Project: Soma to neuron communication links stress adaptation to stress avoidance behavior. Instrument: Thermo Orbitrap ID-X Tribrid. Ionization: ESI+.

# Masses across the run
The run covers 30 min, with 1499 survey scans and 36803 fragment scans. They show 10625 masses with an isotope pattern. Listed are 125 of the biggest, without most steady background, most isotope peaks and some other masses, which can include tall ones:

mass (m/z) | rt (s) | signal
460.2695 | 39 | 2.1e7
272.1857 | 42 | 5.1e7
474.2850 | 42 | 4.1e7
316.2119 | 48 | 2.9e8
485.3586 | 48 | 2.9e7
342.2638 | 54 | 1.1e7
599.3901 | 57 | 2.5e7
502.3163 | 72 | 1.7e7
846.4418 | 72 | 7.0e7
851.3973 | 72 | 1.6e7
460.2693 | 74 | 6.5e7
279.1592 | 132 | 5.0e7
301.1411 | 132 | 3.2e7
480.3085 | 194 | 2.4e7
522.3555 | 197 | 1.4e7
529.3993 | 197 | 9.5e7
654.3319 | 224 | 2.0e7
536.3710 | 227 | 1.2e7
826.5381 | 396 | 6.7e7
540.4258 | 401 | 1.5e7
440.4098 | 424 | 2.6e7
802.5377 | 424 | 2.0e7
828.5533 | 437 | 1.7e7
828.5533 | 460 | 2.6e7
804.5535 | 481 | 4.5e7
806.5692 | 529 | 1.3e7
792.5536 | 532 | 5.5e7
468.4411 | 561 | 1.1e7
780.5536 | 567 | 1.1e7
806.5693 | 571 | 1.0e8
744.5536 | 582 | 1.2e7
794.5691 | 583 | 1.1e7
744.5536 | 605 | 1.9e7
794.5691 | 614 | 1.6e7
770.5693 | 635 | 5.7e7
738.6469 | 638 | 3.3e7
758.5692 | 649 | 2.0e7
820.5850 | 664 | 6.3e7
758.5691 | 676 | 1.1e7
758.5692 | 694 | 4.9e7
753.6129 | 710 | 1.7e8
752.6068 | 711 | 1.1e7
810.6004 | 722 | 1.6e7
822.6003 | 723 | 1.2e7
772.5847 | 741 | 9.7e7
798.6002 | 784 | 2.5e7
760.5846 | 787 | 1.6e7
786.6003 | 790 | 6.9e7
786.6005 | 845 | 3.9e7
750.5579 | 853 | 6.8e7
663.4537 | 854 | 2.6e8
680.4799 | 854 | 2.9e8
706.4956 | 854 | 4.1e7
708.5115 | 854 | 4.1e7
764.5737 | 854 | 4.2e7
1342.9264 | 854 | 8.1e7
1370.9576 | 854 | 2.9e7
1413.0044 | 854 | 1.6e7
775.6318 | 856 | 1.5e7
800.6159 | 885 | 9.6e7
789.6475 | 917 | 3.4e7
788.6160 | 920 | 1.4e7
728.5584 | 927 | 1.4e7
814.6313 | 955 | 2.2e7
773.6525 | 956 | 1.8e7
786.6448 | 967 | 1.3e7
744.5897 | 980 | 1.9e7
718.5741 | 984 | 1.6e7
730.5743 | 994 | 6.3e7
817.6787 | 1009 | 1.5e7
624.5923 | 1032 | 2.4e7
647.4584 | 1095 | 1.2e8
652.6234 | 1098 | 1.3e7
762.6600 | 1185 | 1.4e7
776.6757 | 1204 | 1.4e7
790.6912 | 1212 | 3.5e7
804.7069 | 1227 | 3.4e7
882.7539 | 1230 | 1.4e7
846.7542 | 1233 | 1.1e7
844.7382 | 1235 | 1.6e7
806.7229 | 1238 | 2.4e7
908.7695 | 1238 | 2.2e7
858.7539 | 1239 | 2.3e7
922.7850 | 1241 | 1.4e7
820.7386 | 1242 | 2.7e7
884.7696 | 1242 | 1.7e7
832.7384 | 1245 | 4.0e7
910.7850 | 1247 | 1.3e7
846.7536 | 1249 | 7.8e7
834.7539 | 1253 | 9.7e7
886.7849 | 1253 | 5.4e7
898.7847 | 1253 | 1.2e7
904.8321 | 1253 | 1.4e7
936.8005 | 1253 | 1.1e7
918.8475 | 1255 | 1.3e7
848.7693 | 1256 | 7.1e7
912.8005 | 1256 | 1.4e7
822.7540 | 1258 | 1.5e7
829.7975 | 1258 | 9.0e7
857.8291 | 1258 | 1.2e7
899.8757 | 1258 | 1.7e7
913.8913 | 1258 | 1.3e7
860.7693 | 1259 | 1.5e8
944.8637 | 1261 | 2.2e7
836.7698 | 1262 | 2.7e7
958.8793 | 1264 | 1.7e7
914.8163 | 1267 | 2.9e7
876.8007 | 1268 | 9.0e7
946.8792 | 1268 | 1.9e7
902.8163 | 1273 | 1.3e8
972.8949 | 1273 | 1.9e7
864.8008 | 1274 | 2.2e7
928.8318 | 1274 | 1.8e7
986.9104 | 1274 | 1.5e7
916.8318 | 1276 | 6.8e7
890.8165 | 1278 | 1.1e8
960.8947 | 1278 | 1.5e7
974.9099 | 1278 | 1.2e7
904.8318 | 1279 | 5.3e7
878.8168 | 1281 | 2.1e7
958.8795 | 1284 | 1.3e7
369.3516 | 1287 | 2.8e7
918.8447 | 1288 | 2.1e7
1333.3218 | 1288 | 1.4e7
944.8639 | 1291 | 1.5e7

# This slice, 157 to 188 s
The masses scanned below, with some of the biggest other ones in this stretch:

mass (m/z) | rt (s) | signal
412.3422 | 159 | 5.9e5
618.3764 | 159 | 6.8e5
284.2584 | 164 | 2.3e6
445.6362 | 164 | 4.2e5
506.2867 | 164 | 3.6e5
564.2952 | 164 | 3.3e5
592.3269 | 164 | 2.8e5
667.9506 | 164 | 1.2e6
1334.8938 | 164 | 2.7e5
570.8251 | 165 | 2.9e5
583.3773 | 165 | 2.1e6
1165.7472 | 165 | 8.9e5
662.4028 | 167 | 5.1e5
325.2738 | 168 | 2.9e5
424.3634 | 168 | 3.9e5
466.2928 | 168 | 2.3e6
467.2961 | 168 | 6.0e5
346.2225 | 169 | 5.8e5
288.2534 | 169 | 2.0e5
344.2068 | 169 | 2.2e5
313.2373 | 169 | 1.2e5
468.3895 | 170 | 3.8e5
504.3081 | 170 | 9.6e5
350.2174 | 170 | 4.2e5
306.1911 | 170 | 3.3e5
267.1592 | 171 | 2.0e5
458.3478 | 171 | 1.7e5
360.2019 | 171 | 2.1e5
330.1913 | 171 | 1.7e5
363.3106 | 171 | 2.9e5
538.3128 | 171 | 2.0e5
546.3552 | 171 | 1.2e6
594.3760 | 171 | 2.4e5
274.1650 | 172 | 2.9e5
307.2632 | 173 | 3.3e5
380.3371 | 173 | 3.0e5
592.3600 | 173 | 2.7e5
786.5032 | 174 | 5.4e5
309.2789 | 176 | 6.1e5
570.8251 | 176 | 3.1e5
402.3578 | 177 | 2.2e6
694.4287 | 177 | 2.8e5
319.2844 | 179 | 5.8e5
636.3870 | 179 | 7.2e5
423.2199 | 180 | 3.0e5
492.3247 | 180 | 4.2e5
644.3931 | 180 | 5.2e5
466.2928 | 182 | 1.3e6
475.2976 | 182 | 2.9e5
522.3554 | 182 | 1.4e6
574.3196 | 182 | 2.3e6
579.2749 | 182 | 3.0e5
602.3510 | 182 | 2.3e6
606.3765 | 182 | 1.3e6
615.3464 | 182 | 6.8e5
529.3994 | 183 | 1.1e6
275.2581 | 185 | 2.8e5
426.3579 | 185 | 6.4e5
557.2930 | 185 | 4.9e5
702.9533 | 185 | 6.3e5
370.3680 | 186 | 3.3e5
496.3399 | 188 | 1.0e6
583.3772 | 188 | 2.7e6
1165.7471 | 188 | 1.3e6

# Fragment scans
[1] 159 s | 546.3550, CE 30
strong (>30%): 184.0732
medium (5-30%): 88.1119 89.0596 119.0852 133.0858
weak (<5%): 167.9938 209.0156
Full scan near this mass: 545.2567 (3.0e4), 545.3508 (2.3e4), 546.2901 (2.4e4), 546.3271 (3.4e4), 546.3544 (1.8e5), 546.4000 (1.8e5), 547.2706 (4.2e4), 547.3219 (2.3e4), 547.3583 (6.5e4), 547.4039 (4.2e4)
Ion formula C28H53NO7P+; adduct and structure open.
Fragment ions:
- 88.1119 C5H14N+
- 119.0852 C9H11+
- 184.0732 C5H15NO4P+

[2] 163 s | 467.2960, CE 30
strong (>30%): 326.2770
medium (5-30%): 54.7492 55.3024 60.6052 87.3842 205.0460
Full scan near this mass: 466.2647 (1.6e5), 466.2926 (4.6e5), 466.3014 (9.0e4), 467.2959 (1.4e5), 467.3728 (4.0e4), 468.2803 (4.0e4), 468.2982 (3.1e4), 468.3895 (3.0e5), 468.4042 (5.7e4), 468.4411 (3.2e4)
Ion formula C22H45NO7P+; adduct and structure open. What was isolated is the M+1 isotope of that ion.

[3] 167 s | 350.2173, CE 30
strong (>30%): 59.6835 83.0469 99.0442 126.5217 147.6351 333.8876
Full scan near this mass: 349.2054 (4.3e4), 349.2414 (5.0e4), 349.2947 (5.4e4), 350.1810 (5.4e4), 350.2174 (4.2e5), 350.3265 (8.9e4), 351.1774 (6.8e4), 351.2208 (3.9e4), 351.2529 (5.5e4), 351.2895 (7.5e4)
Tentative composition C16H32NO7+. A better scan would help confirm this. Some main peaks are unassigned, so the spectrum may be mixed.

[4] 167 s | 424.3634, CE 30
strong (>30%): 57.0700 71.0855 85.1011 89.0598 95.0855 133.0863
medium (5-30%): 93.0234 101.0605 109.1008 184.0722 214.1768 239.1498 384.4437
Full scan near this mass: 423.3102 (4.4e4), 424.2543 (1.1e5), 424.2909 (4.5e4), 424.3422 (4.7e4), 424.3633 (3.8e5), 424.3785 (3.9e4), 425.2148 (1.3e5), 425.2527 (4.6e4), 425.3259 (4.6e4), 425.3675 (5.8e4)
Tentatively Laureth-5, CCCCCCCCCCCCOCCOCCOCCOCCOCCO or a related isomer (C22H46O6, [M+NH4]+).
Fragment ions:
- 57.0700 C4H9+
- 71.0855 C5H11+
- 85.1011 C6H13+
- 95.0855 C7H11+
- 101.0605 C5H9O2+
- 109.1008 C8H13+

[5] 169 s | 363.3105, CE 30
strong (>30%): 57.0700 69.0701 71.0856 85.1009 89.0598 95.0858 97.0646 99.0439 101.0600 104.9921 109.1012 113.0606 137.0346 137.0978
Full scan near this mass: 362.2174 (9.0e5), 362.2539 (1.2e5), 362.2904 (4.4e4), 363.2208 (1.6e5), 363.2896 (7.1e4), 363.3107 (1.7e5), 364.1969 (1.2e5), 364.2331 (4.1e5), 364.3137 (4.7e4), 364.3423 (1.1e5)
Tentative composition C20H43O5+. The spectrum may be mixed.
Chance of each structure for C20H42O5 [M+H]+:
- 3,6,9,12-Tetraoxatetracosan-1-ol, CCCCCCCCCCCCOCCOCCOCCOCCO, p=29%
- other, p=71%
Fragment ions:
- 57.0700 C4H9+
- 69.0701 C5H9+
- 71.0856 C5H11+
- 85.1009 C6H13+
- 95.0858 C7H11+
- 97.0646 C6H9O+
- 99.0439 C5H7O2+
- 101.0600 C5H9O2+
- 109.1012 C8H13+

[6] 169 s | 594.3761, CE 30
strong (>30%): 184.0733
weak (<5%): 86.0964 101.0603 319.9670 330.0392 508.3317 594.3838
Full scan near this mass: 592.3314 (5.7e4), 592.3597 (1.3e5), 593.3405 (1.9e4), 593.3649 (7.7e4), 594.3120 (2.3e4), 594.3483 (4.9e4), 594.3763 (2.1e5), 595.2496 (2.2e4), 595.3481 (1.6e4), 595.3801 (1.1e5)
Tentatively the lipid PC 21:1;O (C29H56NO9P, [M+H]+).
Fragment ions:
- 184.0733 C5H15NO4P+

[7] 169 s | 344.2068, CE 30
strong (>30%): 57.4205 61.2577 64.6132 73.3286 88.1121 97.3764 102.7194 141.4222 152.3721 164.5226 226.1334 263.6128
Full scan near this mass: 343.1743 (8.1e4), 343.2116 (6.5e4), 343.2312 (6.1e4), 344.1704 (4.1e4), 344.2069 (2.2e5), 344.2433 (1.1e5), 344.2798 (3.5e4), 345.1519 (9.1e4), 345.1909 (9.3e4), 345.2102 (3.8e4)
Tentative composition C17H30NO6+. Another ion of the same compound would help confirm this. Some main peaks are unassigned, so the spectrum may be mixed. The spectrum may be mixed.

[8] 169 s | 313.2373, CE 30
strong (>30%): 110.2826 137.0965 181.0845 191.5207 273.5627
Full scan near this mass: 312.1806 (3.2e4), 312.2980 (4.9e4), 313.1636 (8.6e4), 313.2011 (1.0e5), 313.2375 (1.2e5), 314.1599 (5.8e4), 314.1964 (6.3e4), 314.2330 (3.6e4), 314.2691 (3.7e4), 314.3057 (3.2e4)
Ion formula C18H33O4+; adduct and structure open. A better scan would help confirm this. Some main peaks are unassigned, so the spectrum may be mixed. The spectrum may be mixed.

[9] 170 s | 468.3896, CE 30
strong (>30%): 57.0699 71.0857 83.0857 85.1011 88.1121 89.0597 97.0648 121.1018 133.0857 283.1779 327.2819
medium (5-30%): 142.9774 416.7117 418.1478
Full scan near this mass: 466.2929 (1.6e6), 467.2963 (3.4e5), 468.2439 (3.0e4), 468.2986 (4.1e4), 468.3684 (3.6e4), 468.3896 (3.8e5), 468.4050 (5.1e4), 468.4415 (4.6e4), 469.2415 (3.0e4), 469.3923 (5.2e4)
Tentative composition C24H54NO7+.
Fragment ions:
- 57.0699 C4H9+
- 71.0857 C5H11+
- 83.0857 C6H11+
- 85.1011 C6H13+
- 97.0648 C6H9O+
- 121.1018 C9H13+

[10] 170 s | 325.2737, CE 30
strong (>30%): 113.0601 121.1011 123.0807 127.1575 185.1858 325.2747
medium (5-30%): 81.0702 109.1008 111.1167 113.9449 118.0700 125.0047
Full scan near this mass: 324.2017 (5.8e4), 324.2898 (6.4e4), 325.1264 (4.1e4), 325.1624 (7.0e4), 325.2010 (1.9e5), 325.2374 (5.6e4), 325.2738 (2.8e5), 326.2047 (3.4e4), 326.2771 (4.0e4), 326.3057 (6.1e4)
Ion formula C20H37O3+; adduct and structure open. A better scan would help confirm this. The spectrum may be mixed.
Chance of each structure:
- 3-(13-methylpentadecyl)oxolane-2,5-dione, CCC(C)CCCCCCCCCCCCC1CC(=O)OC1=O as [M+H]+, p=5%
- 3-(9-methylpentadecyl)oxolane-2,5-dione, CCCCCCC(C)CCCCCCCCC1CC(=O)OC1=O as [M+H]+, p=4%
- MEDICA 16, CC(C)(CCCCCCCCCCC(C)(C)CC(=O)O)CC(=O)O as [M+H-H2O]+, p=3%
- 3-(12-methylpentadecyl)oxolane-2,5-dione, CCCC(C)CCCCCCCCCCCC1CC(=O)OC1=O as [M+H]+, p=3%
- other, p=85%
Fragment ions:
- 81.0702 C6H9+
- 109.1008 C8H13+
- 111.1167 C8H15+
- 113.0601 C6H9O2+
- 121.1011 C9H13+
- 123.0807 C8H11O+
- 325.2747 precursor

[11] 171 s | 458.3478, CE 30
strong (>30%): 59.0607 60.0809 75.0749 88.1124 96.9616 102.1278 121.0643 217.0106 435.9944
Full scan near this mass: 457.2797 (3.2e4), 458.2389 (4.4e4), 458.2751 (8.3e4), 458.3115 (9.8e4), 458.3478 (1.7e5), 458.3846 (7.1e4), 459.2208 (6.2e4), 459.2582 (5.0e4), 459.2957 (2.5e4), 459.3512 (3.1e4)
Tentative composition C25H48NO6+. A better scan would help confirm this. The spectrum may be mixed.
Fragment ions:
- 121.0643 C8H9O+

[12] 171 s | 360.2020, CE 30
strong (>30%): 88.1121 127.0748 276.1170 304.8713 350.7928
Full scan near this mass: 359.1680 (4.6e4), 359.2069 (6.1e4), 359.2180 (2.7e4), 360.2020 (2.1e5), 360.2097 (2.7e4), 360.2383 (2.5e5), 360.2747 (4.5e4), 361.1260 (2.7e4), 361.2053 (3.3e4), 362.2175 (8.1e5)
Tentative composition C17H30NO7+. A better scan would help confirm this. Some main peaks are unassigned, so the spectrum may be mixed. The spectrum may be mixed.

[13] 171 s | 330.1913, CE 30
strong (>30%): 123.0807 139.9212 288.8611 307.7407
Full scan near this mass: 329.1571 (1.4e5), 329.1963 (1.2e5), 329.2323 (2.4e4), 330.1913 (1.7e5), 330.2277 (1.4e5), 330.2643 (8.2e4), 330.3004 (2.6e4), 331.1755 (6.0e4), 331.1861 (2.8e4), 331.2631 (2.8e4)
Tentative composition C16H28NO6+. A better scan would help confirm this. Some main peaks are unassigned, so the spectrum may be mixed. The spectrum may be mixed.

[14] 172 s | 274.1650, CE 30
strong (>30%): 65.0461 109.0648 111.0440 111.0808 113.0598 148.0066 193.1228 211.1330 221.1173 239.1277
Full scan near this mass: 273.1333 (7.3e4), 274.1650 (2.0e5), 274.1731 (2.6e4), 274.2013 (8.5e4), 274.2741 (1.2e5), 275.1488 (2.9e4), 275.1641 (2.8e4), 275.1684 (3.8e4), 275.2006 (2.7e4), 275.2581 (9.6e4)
Ion C13H24NO5+, likely [M+NH4]+ of C13H20O5; structure open.
Fragment ions:
- 109.0648 C7H9O+
- 111.0440 C6H7O2+
- 111.0808 C7H11O+
- 113.0598 C6H9O2+
- 193.1228 C12H17O2+
- 211.1330 C12H19O3+ (loss of CH5NO2)
- 221.1173 C13H17O3+ (loss of 2 H2O + NH3)
- 239.1277 C13H19O4+ (loss of H2O + NH3)

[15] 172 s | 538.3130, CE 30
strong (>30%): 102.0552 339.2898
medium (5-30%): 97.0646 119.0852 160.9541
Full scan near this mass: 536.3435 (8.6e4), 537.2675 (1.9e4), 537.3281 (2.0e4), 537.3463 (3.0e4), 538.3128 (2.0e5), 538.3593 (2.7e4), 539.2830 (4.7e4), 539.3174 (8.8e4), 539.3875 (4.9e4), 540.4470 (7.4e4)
Low-mass fragments fit 119.0852 C9H11+, 102.0552 C4H8NO2+, 97.0646 C6H9O+.

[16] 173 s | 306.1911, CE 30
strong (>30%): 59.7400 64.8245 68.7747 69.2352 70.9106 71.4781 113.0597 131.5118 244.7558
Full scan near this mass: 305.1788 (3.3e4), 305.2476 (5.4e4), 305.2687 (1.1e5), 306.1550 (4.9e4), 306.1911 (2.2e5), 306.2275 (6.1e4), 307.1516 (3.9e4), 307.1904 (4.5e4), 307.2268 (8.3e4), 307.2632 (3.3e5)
Ion formula C14H28NO6+; adduct and structure open. A better scan would help confirm this. Some main peaks are unassigned, so the spectrum may be mixed.

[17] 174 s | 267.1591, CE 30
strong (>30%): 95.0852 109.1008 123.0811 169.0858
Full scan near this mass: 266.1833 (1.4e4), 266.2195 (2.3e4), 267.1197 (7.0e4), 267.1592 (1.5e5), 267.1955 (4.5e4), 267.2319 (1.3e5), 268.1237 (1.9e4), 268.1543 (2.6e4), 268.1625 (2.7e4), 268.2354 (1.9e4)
Ion formula C15H23O4+; adduct and structure open.
Fragment ions:
- 95.0852 C7H11+
- 109.1008 C8H13+
- 123.0811 C8H11O+
- 169.0858 C9H13O3+ (loss of C6H10O)

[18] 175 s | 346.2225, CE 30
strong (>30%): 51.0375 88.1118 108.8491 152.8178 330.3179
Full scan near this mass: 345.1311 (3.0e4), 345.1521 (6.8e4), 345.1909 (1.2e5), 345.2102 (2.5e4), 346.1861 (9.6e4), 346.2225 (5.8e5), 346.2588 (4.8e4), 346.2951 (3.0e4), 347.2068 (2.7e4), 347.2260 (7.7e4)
Tentative composition C17H32NO6+. A better scan would help confirm this. Some main peaks are unassigned, so the spectrum may be mixed.

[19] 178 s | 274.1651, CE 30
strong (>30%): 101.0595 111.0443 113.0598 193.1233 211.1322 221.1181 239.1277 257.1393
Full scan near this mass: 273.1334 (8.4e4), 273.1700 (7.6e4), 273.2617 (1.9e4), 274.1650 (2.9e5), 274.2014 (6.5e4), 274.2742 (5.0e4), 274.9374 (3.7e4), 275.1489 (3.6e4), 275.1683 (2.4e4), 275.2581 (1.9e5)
Ion C13H24NO5+, likely [M+NH4]+ of C13H20O5; structure open.
Chance of each structure for C13H20O5 [M+NH4]+:
- CC1CC(C)(C2OC(=O)C(C)C(O)C2C)OC1=O, p=20%
- CC(=O)C1(C)CC2(O)CC(C)(C(C)=O)OC2(C)O1, p=8%
- other, p=72%
Fragment ions:
- 101.0595 C5H9O2+
- 111.0443 C6H7O2+
- 113.0598 C6H9O2+
- 211.1322 C12H19O3+ (loss of CH5NO2)
- 239.1277 C13H19O4+ (loss of H2O + NH3)

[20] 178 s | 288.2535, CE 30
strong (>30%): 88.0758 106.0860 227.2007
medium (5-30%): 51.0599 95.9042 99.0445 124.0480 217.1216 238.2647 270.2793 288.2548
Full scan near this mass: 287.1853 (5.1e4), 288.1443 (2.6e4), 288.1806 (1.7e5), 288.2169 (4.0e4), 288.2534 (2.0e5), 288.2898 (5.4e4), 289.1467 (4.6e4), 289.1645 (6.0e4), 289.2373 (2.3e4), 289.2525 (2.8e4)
Tentatively Lauryl diethanolamide, CCCCCCCCCCCC(=O)N(CCO)CCO or a related isomer (C16H33NO3, [M+H]+). A better scan would help confirm this. The spectrum may be mixed.
Chance of each structure for C16H33NO3 [M+H]+:
- Lauryl diethanolamide, CCCCCCCCCCCC(=O)N(CCO)CCO, p=29%
- other, p=71%
Fragment ions:
- 88.0758 C4H10NO+
- 99.0445 C5H7O2+
- 106.0860 C4H12NO2+
- 227.2007 C14H27O2+ (loss of C2H7NO)
- 288.2548 precursor

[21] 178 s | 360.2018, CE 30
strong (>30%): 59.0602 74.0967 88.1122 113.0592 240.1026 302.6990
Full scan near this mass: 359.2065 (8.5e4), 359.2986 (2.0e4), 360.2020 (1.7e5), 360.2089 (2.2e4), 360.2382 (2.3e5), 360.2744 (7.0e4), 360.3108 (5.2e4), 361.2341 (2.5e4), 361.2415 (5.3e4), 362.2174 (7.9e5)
Tentative composition C17H30NO7+. A better scan would help confirm this. The spectrum may be mixed.
Fragment ions:
- 74.0967 C4H12N+
- 88.1122 C5H14N+
- 113.0592 C6H9O2+

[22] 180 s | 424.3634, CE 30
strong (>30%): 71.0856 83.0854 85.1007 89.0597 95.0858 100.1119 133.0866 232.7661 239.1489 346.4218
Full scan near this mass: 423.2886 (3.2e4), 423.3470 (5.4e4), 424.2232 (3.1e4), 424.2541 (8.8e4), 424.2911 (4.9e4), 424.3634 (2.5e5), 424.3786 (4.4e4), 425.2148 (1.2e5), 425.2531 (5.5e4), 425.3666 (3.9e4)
Ion formula C22H50NO6+; adduct and structure open. Class: Organooxygen compounds. A better scan would help confirm this. The spectrum may be mixed.
Fragment ions:
- 71.0856 C5H11+
- 83.0854 C6H11+
- 85.1007 C6H13+
- 95.0858 C7H11+
- 239.1489 C10H23O6+

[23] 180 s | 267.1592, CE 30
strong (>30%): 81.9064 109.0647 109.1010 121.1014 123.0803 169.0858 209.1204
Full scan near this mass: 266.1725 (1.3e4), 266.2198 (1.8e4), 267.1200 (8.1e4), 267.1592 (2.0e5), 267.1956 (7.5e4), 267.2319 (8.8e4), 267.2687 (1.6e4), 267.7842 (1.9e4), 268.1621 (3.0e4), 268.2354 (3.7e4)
Ion formula C15H23O4+; adduct and structure open.
Fragment ions:
- 109.0647 C7H9O+
- 109.1010 C8H13+
- 121.1014 C9H13+
- 123.0803 C8H11O+
- 169.0858 C9H13O3+ (loss of C6H10O)

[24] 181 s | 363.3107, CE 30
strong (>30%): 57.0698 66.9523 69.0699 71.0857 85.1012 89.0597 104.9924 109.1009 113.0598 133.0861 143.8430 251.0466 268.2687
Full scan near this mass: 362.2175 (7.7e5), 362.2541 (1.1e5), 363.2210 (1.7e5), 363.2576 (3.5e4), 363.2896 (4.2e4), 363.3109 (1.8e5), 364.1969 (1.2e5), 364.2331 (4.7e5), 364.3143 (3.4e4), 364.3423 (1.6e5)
[M+H]+ of C20H42O5; probably 3,6,9,12-Tetraoxatetracosan-1-ol, CCCCCCCCCCCCOCCOCCOCCOCCO or a near isomer. Class: Organooxygen compounds. The spectrum may be mixed.
Chance of each structure for C20H42O5 [M+H]+:
- 3,6,9,12-Tetraoxatetracosan-1-ol, CCCCCCCCCCCCOCCOCCOCCOCCO, p=17%
- other, p=83%
Fragment ions:
- 57.0698 C4H9+
- 69.0699 C5H9+
- 71.0857 C5H11+
- 85.1012 C6H13+
- 109.1009 C8H13+
- 113.0598 C6H9O2+

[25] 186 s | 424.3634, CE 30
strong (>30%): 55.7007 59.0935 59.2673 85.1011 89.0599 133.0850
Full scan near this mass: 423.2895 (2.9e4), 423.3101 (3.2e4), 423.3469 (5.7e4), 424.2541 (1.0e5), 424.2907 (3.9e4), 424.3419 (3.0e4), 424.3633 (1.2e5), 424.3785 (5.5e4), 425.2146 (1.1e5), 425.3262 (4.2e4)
[M+NH4]+ of C22H46O6; probably Laureth-5, CCCCCCCCCCCCOCCOCCOCCOCCOCCO or a near isomer. The spectrum may be mixed.
Chance of each structure for C22H46O6 [M+NH4]+:
- Laureth-5, CCCCCCCCCCCCOCCOCCOCCOCCOCCO, p=38%
- other, p=62%
Fragment ions:
- 85.1011 C6H13+

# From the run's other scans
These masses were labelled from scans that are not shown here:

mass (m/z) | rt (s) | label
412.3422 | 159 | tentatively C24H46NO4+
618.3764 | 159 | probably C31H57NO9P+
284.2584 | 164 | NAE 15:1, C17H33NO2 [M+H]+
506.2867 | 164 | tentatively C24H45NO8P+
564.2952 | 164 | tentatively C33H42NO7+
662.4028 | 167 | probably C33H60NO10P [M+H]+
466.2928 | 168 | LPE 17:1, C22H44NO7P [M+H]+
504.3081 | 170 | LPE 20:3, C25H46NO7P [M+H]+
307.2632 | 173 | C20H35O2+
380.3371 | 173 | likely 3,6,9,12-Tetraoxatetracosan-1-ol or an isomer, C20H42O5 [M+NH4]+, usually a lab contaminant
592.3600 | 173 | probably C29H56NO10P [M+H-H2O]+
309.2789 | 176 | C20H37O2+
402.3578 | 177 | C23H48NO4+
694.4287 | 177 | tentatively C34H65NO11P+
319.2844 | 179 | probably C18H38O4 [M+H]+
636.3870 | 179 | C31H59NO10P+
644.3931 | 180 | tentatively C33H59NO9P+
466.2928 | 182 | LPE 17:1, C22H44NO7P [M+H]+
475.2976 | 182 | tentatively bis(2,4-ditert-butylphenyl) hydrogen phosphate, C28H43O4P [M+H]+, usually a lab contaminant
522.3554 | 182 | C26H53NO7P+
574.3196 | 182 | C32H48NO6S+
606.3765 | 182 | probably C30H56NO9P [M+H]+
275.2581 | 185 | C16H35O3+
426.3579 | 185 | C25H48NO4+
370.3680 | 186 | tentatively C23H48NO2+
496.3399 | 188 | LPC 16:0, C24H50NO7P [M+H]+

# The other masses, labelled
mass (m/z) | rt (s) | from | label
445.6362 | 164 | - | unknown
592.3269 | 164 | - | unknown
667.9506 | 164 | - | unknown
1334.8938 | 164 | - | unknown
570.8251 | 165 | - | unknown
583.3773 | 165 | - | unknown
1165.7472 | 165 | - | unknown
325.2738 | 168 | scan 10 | probably C20H37O3+ (the spectrum may be mixed)
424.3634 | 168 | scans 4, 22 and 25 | likely Laureth-5 or an isomer, C22H46O6 [M+NH4]+ (the spectrum may be mixed), usually a lab contaminant
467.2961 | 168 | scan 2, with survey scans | probably an isotope peak of 466.2928
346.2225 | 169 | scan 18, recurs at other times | tentatively C17H32NO6+ (the spectrum may be mixed) (perhaps background, or a peak's tail)
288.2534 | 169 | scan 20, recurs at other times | tentatively Lauryl diethanolamide or an isomer, C16H33NO3 [M+H]+ (the spectrum may be mixed), usually a lab contaminant (perhaps background, or a peak's tail)
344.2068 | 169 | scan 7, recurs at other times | tentatively C17H30NO6+ (the spectrum may be mixed) (perhaps background, or a peak's tail)
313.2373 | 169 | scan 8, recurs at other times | probably C18H33O4+ (the spectrum may be mixed) (perhaps background, or a peak's tail)
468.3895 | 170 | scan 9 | tentatively C24H54NO7+
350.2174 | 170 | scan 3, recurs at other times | tentatively C16H32NO7+ (the spectrum may be mixed) (perhaps background, or a peak's tail)
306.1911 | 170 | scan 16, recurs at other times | probably C14H28NO6+ (the spectrum may be mixed) (perhaps background, or a peak's tail)
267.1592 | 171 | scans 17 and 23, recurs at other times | C15H23O4+ (perhaps background, or a peak's tail)
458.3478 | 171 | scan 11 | tentatively C25H48NO6+ (the spectrum may be mixed)
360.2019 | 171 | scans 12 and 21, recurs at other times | tentatively C17H30NO7+ (the spectrum may be mixed) (perhaps background, or a peak's tail)
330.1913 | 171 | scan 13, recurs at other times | tentatively C16H28NO6+ (the spectrum may be mixed) (perhaps background, or a peak's tail)
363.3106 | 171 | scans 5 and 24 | likely 3,6,9,12-Tetraoxatetracosan-1-ol or an isomer, C20H42O5 [M+H]+ (the spectrum may be mixed), usually a lab contaminant
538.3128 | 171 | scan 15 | unknown
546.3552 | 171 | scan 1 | C28H53NO7P+
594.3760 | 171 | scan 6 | tentatively PC 21:1;O, C29H56NO9P [M+H]+
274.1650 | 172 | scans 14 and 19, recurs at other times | probably C13H20O5 [M+NH4]+ (perhaps background, or a peak's tail)
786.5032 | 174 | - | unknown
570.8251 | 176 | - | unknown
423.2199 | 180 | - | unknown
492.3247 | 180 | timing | probably [M+NH4]+ of the molecule that gives 475.2976 (C28H43O4P), usually a lab contaminant
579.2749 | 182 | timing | probably [M+Na]+ of the molecule that gives 574.3196 (C32H44O6S)
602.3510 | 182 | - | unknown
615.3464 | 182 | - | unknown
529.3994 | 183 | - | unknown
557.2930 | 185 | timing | probably [M+H]+ of the molecule that gives 574.3196 (C32H44O6S)
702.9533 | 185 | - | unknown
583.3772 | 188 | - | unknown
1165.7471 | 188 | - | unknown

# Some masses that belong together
- At 182 s, 2 masses probably come from one molecule, tentatively bis(2,4-ditert-butylphenyl) hydrogen phosphate (C28H43O4P), usually a lab contaminant: 475.2976 [M+H]+ and 492.3247 [M+NH4]+.
- At 182 s, 3 masses probably come from one molecule, C32H44O6S: 574.3196 [M+NH4]+, 557.2930 [M+H]+ and 579.2749 [M+Na]+.